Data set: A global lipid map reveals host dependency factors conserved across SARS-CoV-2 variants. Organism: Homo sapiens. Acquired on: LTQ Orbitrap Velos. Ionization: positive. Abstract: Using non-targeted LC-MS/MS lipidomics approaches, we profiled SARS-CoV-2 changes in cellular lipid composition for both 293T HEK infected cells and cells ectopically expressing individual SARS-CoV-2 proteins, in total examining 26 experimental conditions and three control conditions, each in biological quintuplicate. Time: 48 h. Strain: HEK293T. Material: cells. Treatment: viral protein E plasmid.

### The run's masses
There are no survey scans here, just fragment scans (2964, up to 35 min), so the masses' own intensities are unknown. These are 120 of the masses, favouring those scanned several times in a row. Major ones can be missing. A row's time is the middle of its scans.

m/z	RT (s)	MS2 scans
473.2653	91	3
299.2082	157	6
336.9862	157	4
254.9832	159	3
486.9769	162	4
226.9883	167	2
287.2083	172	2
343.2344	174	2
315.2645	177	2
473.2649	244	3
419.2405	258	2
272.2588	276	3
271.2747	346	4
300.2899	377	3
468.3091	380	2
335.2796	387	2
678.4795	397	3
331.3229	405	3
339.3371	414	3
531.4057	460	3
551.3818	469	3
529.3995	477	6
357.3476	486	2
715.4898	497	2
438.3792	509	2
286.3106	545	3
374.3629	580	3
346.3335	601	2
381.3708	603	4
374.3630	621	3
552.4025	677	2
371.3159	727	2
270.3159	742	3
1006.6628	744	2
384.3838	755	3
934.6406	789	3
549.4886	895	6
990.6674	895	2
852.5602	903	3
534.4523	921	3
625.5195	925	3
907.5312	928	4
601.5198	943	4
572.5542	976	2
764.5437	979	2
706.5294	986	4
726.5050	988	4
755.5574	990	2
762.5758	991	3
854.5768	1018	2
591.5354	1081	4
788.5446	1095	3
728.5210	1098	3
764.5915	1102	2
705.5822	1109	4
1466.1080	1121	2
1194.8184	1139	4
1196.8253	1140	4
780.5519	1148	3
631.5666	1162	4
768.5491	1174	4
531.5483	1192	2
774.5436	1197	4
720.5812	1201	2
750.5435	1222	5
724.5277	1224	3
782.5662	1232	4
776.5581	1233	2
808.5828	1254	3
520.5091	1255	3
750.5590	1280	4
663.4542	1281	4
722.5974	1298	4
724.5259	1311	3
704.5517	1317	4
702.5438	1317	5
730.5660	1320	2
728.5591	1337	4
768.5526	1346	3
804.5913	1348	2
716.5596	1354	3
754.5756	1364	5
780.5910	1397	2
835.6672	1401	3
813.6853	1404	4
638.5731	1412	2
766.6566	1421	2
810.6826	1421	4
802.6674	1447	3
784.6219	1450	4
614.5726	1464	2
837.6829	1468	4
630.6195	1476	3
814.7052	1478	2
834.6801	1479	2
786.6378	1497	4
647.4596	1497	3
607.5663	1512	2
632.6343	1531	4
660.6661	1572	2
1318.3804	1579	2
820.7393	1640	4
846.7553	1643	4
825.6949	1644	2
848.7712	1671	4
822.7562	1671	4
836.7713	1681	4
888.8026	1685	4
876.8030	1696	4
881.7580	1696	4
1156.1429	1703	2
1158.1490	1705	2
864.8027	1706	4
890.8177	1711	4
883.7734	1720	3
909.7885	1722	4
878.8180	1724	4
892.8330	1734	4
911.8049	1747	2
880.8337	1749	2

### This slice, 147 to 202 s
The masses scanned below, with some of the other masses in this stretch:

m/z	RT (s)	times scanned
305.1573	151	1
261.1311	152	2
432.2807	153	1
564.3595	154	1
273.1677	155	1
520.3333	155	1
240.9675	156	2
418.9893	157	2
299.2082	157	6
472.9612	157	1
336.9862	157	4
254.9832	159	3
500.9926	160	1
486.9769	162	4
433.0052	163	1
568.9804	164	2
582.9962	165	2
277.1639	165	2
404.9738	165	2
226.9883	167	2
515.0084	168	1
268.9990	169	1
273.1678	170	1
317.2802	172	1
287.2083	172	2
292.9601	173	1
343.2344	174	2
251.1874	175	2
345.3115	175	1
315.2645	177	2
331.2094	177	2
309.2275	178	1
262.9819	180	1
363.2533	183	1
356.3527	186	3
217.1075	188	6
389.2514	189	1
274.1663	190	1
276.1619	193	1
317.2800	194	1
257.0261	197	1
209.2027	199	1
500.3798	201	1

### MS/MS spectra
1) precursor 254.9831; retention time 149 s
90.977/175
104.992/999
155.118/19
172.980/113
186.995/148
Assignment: Likely salt cluster ion: C5H7O6Na4+.

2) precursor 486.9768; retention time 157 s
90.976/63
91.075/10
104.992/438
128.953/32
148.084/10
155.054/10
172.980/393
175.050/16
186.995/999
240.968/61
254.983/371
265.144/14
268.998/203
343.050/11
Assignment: Likely salt cluster ion: C10H12O10F3Na6+.

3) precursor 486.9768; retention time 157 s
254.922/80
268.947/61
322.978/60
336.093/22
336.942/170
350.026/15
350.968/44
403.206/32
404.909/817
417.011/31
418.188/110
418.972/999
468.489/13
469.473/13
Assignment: Likely inorganic or metal-containing ion.

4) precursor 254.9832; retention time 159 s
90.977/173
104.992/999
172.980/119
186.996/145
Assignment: Likely salt cluster ion: C5H7O6Na4+.

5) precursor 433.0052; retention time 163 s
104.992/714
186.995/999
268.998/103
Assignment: Likely salt cluster ion: C10H15O10Na6+.

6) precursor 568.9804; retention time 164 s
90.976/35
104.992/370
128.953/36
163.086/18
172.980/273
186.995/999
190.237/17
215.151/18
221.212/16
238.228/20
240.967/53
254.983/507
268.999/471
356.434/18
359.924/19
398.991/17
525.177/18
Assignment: Likely salt cluster ion: C12H15O12F3Na7+.

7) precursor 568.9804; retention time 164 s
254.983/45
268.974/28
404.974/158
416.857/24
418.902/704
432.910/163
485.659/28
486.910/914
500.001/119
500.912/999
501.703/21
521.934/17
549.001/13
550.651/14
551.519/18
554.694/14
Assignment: Likely inorganic or metal-containing ion.

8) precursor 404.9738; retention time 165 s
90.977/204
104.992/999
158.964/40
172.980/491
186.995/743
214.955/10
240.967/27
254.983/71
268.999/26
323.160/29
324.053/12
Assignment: Likely salt cluster ion: C8H9O8F3Na5+.

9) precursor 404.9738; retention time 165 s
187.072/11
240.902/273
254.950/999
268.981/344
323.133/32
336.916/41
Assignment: Likely inorganic or metal-containing ion.

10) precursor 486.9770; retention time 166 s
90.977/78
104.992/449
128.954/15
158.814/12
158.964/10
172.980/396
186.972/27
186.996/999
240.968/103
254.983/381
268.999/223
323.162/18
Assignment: Likely salt cluster ion: C10H12O10F3Na6+.

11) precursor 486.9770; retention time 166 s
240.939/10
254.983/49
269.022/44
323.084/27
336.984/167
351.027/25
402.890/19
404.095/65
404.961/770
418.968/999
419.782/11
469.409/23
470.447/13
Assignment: Likely salt cluster ion: C10H12O10F3Na6+. This scan alone may not settle the call.

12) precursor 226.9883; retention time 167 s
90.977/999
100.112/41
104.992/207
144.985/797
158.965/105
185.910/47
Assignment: Likely inorganic or metal-containing ion.

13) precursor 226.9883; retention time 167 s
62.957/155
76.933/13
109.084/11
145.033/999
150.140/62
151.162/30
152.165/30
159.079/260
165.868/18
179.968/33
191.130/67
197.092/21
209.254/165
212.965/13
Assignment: Likely inorganic or metal-containing ion. This scan alone may not settle the call.

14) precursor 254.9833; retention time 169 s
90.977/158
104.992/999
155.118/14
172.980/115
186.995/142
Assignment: Likely salt cluster ion: C5H7O6Na4+.

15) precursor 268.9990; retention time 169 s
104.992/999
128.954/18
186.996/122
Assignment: Likely salt cluster ion: C6H9O6Na4+.

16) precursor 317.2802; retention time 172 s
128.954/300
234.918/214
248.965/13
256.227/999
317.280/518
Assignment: C17H37N2O3+; most likely C17H36N2O3 as [M+H]+. No structure assigned. This scan alone may not settle the call.
Annotated peaks: 317.280: C17H37N2O3+ (precursor); 256.227: C15H30NO2+ (C2H7NO lost)
Ranked candidates for C17H36N2O3 [M+H]+: O=C(CCCCCCCCCCCO)NCCCNCCO (in silico): 0.06; CCCCCCCCCC(O)CC(=O)NCCCNCCO (in silico): 0.06; something else: 0.88

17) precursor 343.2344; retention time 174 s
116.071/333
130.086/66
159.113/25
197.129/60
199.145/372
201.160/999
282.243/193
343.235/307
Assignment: Tentative formulas, best first: C16H31N4O4+, score 0.78. If right, neutral C16H30N4O4, [M+H]+. If C16H31N4O4+: assigned product ions: 201.160 C10H21N2O2+, 199.145 C10H19N2O2+, 197.129 C10H17N2O2+, 130.086 C6H12NO2+, 116.071 C5H10NO2+. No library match.

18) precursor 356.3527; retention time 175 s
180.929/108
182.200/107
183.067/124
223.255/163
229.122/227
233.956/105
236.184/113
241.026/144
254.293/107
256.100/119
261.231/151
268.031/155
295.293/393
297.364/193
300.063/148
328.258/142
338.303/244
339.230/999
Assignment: Best ion formula, uncertain: C22H46NO2+. Some main peaks are unassigned, so the spectrum may be mixed.

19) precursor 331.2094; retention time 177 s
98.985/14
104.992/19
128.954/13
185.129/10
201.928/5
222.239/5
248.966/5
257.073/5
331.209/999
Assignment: Ion formula C15H32NaO6+; adduct and structure open. This ion alone may not settle the call.

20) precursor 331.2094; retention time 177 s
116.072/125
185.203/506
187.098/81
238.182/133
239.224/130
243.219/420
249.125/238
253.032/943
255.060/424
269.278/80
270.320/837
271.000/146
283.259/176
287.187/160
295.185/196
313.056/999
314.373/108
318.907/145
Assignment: Ion formula C15H32NaO6+; adduct and structure open. This ion alone may not settle the call. Some main peaks are unassigned, so the spectrum may be mixed.

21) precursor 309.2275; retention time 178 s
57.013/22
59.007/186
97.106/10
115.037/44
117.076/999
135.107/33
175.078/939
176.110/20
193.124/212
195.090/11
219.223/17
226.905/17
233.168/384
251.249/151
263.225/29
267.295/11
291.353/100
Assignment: Best ion formula, uncertain: C15H33O6+. This scan alone may not settle the call. Some main peaks are unassigned, so the spectrum may be mixed.

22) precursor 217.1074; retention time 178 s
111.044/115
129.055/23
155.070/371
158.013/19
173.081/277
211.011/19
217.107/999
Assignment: [M+H]+ of C10H16O5; best candidate, uncertain: Lactone G (AA-DEG), O=C1CCCCC(=O)OCCOCCO1. This scan alone may not settle the call.
Annotated peaks: 217.107: C10H17O5+ (precursor); 173.081: C8H13O4+ (C2H4O lost); 155.070: C8H11O3+ (C2H6O2 lost); 129.055: C6H9O3+ (C4H8O2 lost); 111.044: C6H7O2+ (C4H10O3 lost)
Ranked candidates: Lactone G (AA-DEG), O=C1CCCCC(=O)OCCOCCO1 as [M+H]+: 0.62; bis(2-hydroxyethyl) hexanedioate, O=C(CCCCC(=O)OCCO)OCCO as [M+H-H2O]+: 0.06; 6-[2-(2-hydroxyethoxy)ethoxy]-6-oxohexanoic acid, O=C(O)CCCCC(=O)OCCOCCO as [M+H-H2O]+: 0.05; something else: 0.27

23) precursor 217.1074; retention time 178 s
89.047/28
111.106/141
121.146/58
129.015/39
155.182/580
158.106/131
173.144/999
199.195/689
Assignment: Best ion formula, uncertain: C10H17O5+. This scan alone may not settle the call. Some main peaks are unassigned, so the spectrum may be mixed.

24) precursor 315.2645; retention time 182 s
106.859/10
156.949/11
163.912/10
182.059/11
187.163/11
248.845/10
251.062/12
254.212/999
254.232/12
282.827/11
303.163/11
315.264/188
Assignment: Best ion formula, uncertain: C17H35N2O3+.
Annotated peaks: 315.264: C17H35N2O3+ (precursor); 254.212: C15H28NO2+ (C2H7NO lost)

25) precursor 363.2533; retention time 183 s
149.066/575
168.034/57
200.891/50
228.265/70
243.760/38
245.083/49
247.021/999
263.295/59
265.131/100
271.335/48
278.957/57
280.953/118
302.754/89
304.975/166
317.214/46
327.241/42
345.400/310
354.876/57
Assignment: Best ion formula, uncertain: C22H35O4+. This scan alone may not settle the call. Some main peaks are unassigned, so the spectrum may be mixed.

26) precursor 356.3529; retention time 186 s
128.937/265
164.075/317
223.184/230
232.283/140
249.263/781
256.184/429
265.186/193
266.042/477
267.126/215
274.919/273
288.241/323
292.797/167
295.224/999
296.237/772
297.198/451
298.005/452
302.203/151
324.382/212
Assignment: Best ion formula, uncertain: C22H46NO2+. Some main peaks are unassigned, so the spectrum may be mixed.

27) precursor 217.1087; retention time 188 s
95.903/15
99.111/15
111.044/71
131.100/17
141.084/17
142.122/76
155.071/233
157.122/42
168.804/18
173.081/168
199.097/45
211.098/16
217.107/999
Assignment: Fragments with one fitting formula: 173.081 C8H13O4+, 157.122 C9H17O2+, 155.071 C8H11O3+, 111.044 C6H7O2+. Formula: undetermined. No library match.

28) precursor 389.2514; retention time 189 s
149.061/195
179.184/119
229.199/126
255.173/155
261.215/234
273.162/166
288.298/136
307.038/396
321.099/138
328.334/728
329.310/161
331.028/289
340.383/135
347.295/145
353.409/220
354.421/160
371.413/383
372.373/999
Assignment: Ion formula C18H38NaO7+; adduct and structure open. This ion alone may not settle the call. Some main peaks are unassigned, so the spectrum may be mixed.

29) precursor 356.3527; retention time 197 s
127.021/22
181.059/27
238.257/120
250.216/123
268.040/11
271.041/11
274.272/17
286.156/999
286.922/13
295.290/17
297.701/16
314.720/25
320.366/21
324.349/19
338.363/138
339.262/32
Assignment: Ion formula C22H46NO2+; adduct and structure open. Some main peaks are unassigned, so the spectrum may be mixed.

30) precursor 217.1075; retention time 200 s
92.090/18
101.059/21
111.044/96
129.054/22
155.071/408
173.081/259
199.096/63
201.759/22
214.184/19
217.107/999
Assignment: Best ion formula, uncertain: C10H17O5+. This spectrum alone may not be enough to confirm it.
Annotated peaks: 217.107: C10H17O5+ (precursor); 199.096: C10H15O4+ (H2O lost); 173.081: C8H13O4+ (C2H4O lost); 155.071: C8H11O3+ (C2H6O2 lost); 129.054: C6H9O3+ (C4H8O2 lost); 111.044: C6H7O2+ (C4H10O3 lost); 101.059: C5H9O2+ (C5H8O3 lost)
Ranked candidates: bis(2-hydroxyethyl) hexanedioate, O=C(CCCCC(=O)OCCO)OCCO as [M+H-H2O]+: 0.07; Lactone G (AA-DEG), O=C1CCCCC(=O)OCCOCCO1 as [M+H]+: 0.07; 6-[2-(2-hydroxyethoxy)ethoxy]-6-oxohexanoic acid, O=C(O)CCCCC(=O)OCCOCCO as [M+H-H2O]+: 0.05; something else: 0.81

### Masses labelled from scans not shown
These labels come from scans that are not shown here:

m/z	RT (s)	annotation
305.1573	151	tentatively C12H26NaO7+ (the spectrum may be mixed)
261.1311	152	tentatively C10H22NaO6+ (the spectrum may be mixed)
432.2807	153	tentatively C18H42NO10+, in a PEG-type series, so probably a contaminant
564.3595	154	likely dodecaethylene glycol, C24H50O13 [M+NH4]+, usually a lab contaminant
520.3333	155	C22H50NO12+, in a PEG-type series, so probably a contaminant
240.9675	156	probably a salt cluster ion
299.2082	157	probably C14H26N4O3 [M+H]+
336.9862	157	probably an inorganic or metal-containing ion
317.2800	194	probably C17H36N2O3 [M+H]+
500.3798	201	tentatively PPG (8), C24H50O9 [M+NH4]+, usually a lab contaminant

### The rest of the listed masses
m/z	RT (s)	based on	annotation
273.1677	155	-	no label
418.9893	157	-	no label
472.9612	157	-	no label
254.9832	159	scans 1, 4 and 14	probably a salt cluster ion
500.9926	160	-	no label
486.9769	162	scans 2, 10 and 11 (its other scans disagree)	probably a salt cluster ion
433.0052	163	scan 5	probably a salt cluster ion
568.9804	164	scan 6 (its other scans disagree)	probably a salt cluster ion
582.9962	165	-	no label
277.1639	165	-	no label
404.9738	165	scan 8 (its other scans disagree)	probably a salt cluster ion
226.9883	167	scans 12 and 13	probably an inorganic or metal-containing ion
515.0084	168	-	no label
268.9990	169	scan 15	probably a salt cluster ion
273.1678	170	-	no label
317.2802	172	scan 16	probably C17H36N2O3 [M+H]+
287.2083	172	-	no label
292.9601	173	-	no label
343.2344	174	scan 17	no label
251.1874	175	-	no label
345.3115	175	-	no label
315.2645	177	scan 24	tentatively C17H35N2O3+
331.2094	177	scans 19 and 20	probably C15H32NaO6+
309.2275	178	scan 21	tentatively C15H33O6+ (the spectrum may be mixed)
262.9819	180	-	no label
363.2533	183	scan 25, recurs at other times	tentatively C22H35O4+ (the spectrum may be mixed) (perhaps background, or a peak's tail)
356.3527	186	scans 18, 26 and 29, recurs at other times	tentatively C22H46NO2+ (the spectrum may be mixed) (perhaps background, or a peak's tail)
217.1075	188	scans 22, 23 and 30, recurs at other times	tentatively Lactone G (AA-DEG), C10H16O5 [M+H]+, usually a lab contaminant (perhaps background, or a peak's tail)
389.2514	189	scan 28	probably C18H38NaO7+ (the spectrum may be mixed)
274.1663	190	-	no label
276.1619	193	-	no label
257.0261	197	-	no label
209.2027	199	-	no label